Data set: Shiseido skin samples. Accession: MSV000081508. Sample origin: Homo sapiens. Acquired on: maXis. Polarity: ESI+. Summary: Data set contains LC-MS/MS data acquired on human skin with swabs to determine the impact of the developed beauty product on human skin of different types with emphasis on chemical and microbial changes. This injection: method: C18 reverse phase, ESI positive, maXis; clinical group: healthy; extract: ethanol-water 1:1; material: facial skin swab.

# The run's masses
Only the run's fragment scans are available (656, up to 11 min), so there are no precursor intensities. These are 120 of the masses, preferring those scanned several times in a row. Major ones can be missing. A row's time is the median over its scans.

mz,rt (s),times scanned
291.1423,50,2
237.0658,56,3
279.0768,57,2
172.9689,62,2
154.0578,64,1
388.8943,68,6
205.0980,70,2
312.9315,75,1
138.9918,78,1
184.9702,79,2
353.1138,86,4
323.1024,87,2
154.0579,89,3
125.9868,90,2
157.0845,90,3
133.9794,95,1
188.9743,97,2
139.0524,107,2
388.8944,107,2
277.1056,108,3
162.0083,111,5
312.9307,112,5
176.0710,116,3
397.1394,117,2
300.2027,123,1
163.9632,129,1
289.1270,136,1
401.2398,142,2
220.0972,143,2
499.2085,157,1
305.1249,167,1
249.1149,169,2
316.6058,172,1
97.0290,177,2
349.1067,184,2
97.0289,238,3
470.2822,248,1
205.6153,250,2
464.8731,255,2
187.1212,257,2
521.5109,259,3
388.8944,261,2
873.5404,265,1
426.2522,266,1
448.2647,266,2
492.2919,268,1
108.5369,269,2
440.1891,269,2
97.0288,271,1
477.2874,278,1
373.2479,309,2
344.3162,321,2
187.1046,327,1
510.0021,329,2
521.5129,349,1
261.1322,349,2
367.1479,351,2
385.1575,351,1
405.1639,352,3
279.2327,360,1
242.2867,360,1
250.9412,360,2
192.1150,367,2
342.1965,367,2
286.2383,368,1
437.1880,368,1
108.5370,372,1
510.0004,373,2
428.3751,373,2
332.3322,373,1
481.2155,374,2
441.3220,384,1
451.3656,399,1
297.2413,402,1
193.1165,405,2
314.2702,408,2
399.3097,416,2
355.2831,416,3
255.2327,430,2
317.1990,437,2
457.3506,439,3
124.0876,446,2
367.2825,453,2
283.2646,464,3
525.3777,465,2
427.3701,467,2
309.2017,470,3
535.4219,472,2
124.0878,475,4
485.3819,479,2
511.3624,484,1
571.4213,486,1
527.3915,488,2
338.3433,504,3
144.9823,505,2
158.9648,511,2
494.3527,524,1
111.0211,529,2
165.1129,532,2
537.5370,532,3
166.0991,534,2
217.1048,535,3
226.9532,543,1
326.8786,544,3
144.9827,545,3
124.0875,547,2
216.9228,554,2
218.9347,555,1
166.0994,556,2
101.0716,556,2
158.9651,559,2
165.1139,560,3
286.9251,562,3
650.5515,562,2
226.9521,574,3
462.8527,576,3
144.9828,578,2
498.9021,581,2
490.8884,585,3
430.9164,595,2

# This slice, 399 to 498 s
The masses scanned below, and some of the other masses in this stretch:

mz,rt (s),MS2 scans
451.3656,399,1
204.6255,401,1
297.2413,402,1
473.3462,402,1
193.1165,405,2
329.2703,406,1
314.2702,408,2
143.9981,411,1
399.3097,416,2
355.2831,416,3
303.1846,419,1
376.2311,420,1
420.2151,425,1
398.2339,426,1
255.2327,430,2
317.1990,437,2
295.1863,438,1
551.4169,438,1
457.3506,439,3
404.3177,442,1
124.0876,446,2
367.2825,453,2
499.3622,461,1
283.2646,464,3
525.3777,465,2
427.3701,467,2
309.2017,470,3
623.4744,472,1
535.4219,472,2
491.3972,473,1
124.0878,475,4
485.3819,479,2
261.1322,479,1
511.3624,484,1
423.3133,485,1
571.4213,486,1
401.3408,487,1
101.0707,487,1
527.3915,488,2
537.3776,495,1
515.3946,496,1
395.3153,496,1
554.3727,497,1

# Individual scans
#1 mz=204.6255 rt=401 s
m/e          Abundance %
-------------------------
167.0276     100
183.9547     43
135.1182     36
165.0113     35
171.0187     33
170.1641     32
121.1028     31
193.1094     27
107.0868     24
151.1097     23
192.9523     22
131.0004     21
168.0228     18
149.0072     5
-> Unassigned.

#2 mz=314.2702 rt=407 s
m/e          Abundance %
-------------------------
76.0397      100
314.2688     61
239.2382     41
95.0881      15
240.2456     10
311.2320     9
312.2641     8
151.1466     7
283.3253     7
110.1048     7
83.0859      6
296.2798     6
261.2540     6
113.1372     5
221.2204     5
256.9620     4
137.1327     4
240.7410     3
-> [M+H]+ of C18H35NO3; a weak lead is N-palmitoylglycine, CCCCCCCCCCCCCCCC(=O)NCC(=O)O or something close to it. A better scan would help confirm this. (p = 0.57).
Peak assignments: 76.0397: C2H6NO2+; 83.0859: C6H11+; 137.1327: C10H17+; 151.1466: C11H19+; 239.2382: C16H31O+ (C2H5NO2 lost)

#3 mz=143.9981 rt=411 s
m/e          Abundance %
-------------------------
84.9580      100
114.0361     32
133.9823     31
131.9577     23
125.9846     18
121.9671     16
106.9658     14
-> Reads as inorganic or metal-containing ion. A better scan would help confirm this. (p = 0.72)

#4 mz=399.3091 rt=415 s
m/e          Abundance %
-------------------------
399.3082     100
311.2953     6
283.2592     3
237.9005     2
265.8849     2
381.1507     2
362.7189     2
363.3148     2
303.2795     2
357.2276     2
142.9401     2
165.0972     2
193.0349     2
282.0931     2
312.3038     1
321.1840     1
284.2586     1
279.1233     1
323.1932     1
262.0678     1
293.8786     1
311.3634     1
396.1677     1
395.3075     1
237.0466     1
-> The ion is C21H44NaO5+. Another ion of the same compound would help confirm this.

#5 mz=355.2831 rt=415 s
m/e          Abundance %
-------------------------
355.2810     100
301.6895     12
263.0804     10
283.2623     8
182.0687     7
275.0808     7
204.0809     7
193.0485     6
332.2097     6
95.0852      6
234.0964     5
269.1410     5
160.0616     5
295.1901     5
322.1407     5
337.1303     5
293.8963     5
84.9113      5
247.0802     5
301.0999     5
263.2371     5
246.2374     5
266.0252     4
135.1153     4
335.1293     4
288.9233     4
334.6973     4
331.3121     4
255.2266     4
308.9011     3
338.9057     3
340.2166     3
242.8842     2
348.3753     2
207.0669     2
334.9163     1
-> Tentative composition C21H39O4+. A better scan would help confirm this.

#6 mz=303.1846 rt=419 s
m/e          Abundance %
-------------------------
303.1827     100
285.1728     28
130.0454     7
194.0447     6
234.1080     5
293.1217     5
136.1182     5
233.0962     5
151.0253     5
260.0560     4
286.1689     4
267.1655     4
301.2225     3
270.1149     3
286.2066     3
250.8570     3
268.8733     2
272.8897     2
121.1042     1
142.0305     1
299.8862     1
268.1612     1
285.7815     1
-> Mass differences fit H2O to 285.1728, 2 H2O to 267.1655.

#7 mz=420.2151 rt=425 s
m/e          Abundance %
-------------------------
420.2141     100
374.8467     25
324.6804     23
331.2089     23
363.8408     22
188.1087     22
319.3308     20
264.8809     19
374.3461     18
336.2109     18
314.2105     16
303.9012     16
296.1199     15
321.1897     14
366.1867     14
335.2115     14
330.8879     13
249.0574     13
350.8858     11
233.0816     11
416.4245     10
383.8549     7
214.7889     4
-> The ion is C24H31NNaO4+. Another ion of the same compound would help confirm this.

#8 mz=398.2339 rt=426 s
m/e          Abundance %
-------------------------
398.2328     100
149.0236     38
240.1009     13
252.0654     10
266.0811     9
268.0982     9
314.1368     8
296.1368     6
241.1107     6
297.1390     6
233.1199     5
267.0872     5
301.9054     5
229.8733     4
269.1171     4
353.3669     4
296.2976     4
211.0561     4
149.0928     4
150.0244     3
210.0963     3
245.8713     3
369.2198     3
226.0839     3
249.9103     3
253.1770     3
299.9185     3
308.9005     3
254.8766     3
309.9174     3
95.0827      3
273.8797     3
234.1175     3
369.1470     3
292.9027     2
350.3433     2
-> Likely Diethylamino hydroxybenzoyl hexyl benzoate, CCCCCCOC(=O)c1ccccc1C(=O)c1ccc(N(CC)CC)cc1O or a close isomer (C24H31NO4, [M+H]+). (p = 0.90).
Chance of each structure for C24H31NO4 [M+H]+: Diethylamino hydroxybenzoyl hexyl benzoate, CCCCCCOC(=O)c1ccccc1C(=O)c1ccc(N(CC)CC)cc1O, p=0.34; hexyl 2-[5-(diethylamino)-2-hydroxybenzoyl]benzoate, CCCCCCOC(=O)c1ccccc1C(=O)c1cc(N(CC)CC)ccc1O, p=0.05; hexyl 2-[3-(diethylamino)-2-hydroxybenzoyl]benzoate, CCCCCCOC(=O)c1ccccc1C(=O)c1cccc(N(CC)CC)c1O, p=0.04; hexyl 2-[2-(diethylamino)-4-hydroxybenzoyl]benzoate, CCCCCCOC(=O)c1ccccc1C(=O)c1ccc(O)cc1N(CC)CC, p=0.04; not listed, p=0.53
Peak assignments: 149.0236: C8H5O3+; 226.0839: C14H12NO2+; 240.1009: C15H14NO2+; 268.0982: C16H14NO3+; 269.1171: C17H17O3+; 314.1368: C18H20NO4+ (C6H12 lost); 398.2328: precursor

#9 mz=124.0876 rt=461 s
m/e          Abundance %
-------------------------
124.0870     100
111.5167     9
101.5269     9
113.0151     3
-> Tentative composition C6H10N3+. A better scan would help confirm this.

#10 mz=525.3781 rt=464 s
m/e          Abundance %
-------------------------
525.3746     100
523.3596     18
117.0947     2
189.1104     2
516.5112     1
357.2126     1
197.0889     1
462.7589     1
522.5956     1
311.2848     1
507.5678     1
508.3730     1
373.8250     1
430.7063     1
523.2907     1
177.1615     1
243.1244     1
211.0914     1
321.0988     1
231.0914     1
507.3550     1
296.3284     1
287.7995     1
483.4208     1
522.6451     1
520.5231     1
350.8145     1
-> The ion is C28H54NaO7+. A better scan would help confirm this.

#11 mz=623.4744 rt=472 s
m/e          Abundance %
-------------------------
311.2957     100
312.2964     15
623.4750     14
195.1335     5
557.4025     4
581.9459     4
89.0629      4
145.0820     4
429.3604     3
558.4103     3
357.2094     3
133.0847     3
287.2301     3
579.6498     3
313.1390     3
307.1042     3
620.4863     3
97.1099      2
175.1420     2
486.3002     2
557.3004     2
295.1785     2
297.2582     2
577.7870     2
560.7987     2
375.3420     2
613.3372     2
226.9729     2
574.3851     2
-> Likely formula C33H66O10 ([M+H]+, ion C33H67O10+). (p = 0.79). Class: Glycerolipids.
Chance of each structure for C33H66O10 [M+H]+: CCCCCCCCCCCCCCCCCC(=O)OCCOCC(COCCOCCOCCOCCO)OCCO (in silico), p=0.07; CCCCCCCCCCCCCCCCCC(=O)OCCOCCOCC(O)COCCOCCOCCOCCO (in silico), p=0.04; CCCCCCCCCCCCCCCCCC(=O)OCCOCC(O)COCCOCCOCCOCCOCCO (in silico), p=0.03; not listed, p=0.86
Peak assignments: 311.2957: C20H39O2+; 557.4025: C31H57O8+; 623.4750: precursor

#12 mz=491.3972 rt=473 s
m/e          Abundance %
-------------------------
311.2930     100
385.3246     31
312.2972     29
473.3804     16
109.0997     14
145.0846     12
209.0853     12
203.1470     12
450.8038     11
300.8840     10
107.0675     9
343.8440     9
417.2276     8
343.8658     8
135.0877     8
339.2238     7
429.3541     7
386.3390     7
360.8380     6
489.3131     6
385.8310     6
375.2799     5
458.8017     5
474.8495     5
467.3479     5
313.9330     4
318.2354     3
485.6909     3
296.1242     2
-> Likely formula C27H54O7 ([M+H]+, ion C27H55O7+). A better scan would help confirm this. (p = 0.92).
Peak assignments: 109.0997: C8H13+; 145.0846: C7H13O3+; 311.2930: C20H39O2+; 429.3541: C25H49O5+ (C2H6O2 lost); 473.3804: C27H53O6+ (H2O lost)

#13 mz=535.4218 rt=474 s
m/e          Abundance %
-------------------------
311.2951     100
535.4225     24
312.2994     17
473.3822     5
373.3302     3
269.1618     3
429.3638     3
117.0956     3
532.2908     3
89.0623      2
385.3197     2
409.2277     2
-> Likely formula C29H58O8 ([M+H]+, ion C29H59O8+). (p = 0.81). Class: Glycerolipids.
Chance of each structure for C29H58O8 [M+H]+: CCCCCCCCCCCCCCCCCC(=O)OCCOCC(O)COCCOCCOCCO (in silico), p=0.15; not listed, p=0.85
Peak assignments: 311.2951: C20H39O2+; 473.3822: C27H53O6+ (C2H6O2 lost); 535.4225: precursor

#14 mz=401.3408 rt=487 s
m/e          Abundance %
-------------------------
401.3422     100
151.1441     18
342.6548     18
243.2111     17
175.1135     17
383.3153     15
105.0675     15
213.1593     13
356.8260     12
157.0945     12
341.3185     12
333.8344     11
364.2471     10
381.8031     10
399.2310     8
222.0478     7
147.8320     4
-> Tentative composition C27H45O2+. A better scan would help confirm this.

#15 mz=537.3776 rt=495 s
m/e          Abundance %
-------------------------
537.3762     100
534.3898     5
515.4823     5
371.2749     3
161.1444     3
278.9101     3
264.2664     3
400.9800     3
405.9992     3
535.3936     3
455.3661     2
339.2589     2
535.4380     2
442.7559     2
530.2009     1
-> The ion is C29H54NaO7+. Another ion of the same compound would help confirm this.

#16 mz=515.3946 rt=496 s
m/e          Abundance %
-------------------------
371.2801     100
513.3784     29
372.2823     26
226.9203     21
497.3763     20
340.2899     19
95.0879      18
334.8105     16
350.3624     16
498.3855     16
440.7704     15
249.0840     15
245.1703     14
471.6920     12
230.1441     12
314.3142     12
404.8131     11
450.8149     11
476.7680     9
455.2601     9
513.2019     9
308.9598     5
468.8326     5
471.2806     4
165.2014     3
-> The ion is C29H55O7+. A better scan would help confirm this. Much of the strong signal is not assigned to this ion.

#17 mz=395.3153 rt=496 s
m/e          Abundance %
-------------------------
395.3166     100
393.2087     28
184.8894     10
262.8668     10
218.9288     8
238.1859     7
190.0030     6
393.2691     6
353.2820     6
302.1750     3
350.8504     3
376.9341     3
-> Tentative composition C24H43O4+. A better scan would help confirm this.

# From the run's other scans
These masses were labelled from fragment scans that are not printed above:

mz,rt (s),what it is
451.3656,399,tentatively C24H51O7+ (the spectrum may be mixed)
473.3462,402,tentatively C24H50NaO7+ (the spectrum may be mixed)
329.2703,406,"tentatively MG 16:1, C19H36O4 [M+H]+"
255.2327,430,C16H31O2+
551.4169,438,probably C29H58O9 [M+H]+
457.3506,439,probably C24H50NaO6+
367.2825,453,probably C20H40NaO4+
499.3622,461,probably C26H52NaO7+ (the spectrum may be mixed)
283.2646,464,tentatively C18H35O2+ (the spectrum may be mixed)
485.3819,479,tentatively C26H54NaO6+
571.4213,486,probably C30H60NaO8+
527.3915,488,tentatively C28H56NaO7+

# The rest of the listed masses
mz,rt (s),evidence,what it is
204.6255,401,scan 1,unassigned
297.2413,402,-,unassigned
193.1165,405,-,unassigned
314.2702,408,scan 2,"tentatively N-palmitoylglycine or an isomer, C18H35NO3 [M+H]+"
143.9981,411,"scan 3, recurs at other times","probably an inorganic or metal-containing ion (perhaps background, or a peak's tail)"
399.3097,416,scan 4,probably C21H44NaO5+
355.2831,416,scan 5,tentatively C21H39O4+
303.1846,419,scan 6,unassigned
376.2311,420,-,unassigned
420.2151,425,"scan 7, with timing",probably [M+Na]+ of the molecule that gives 398.2339 (likely Diethylamino hydroxybenzoyl hexyl benzoate or an isomer)
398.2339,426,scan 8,"likely Diethylamino hydroxybenzoyl hexyl benzoate or an isomer, C24H31NO4 [M+H]+"
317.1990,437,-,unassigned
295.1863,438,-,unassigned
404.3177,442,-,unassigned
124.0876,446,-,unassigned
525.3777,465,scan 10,probably C28H54NaO7+
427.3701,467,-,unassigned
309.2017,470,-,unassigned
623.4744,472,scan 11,probably C33H66O10 [M+H]+
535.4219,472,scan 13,probably C29H58O8 [M+H]+
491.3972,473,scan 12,probably C27H54O7 [M+H]+
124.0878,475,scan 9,tentatively C6H10N3+
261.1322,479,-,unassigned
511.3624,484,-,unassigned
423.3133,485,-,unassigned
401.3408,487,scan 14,tentatively C27H45O2+
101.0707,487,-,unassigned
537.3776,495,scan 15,probably C29H54NaO7+
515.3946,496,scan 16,probably C29H55O7+ (the spectrum may be mixed)
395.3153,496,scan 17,tentatively C24H43O4+
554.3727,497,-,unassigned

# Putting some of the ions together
- At 426 s, 2 masses probably come from one molecule, likely Diethylamino hydroxybenzoyl hexyl benzoate or an isomer (C24H31NO4): 398.2339 [M+H]+ and 420.2151 [M+Na]+.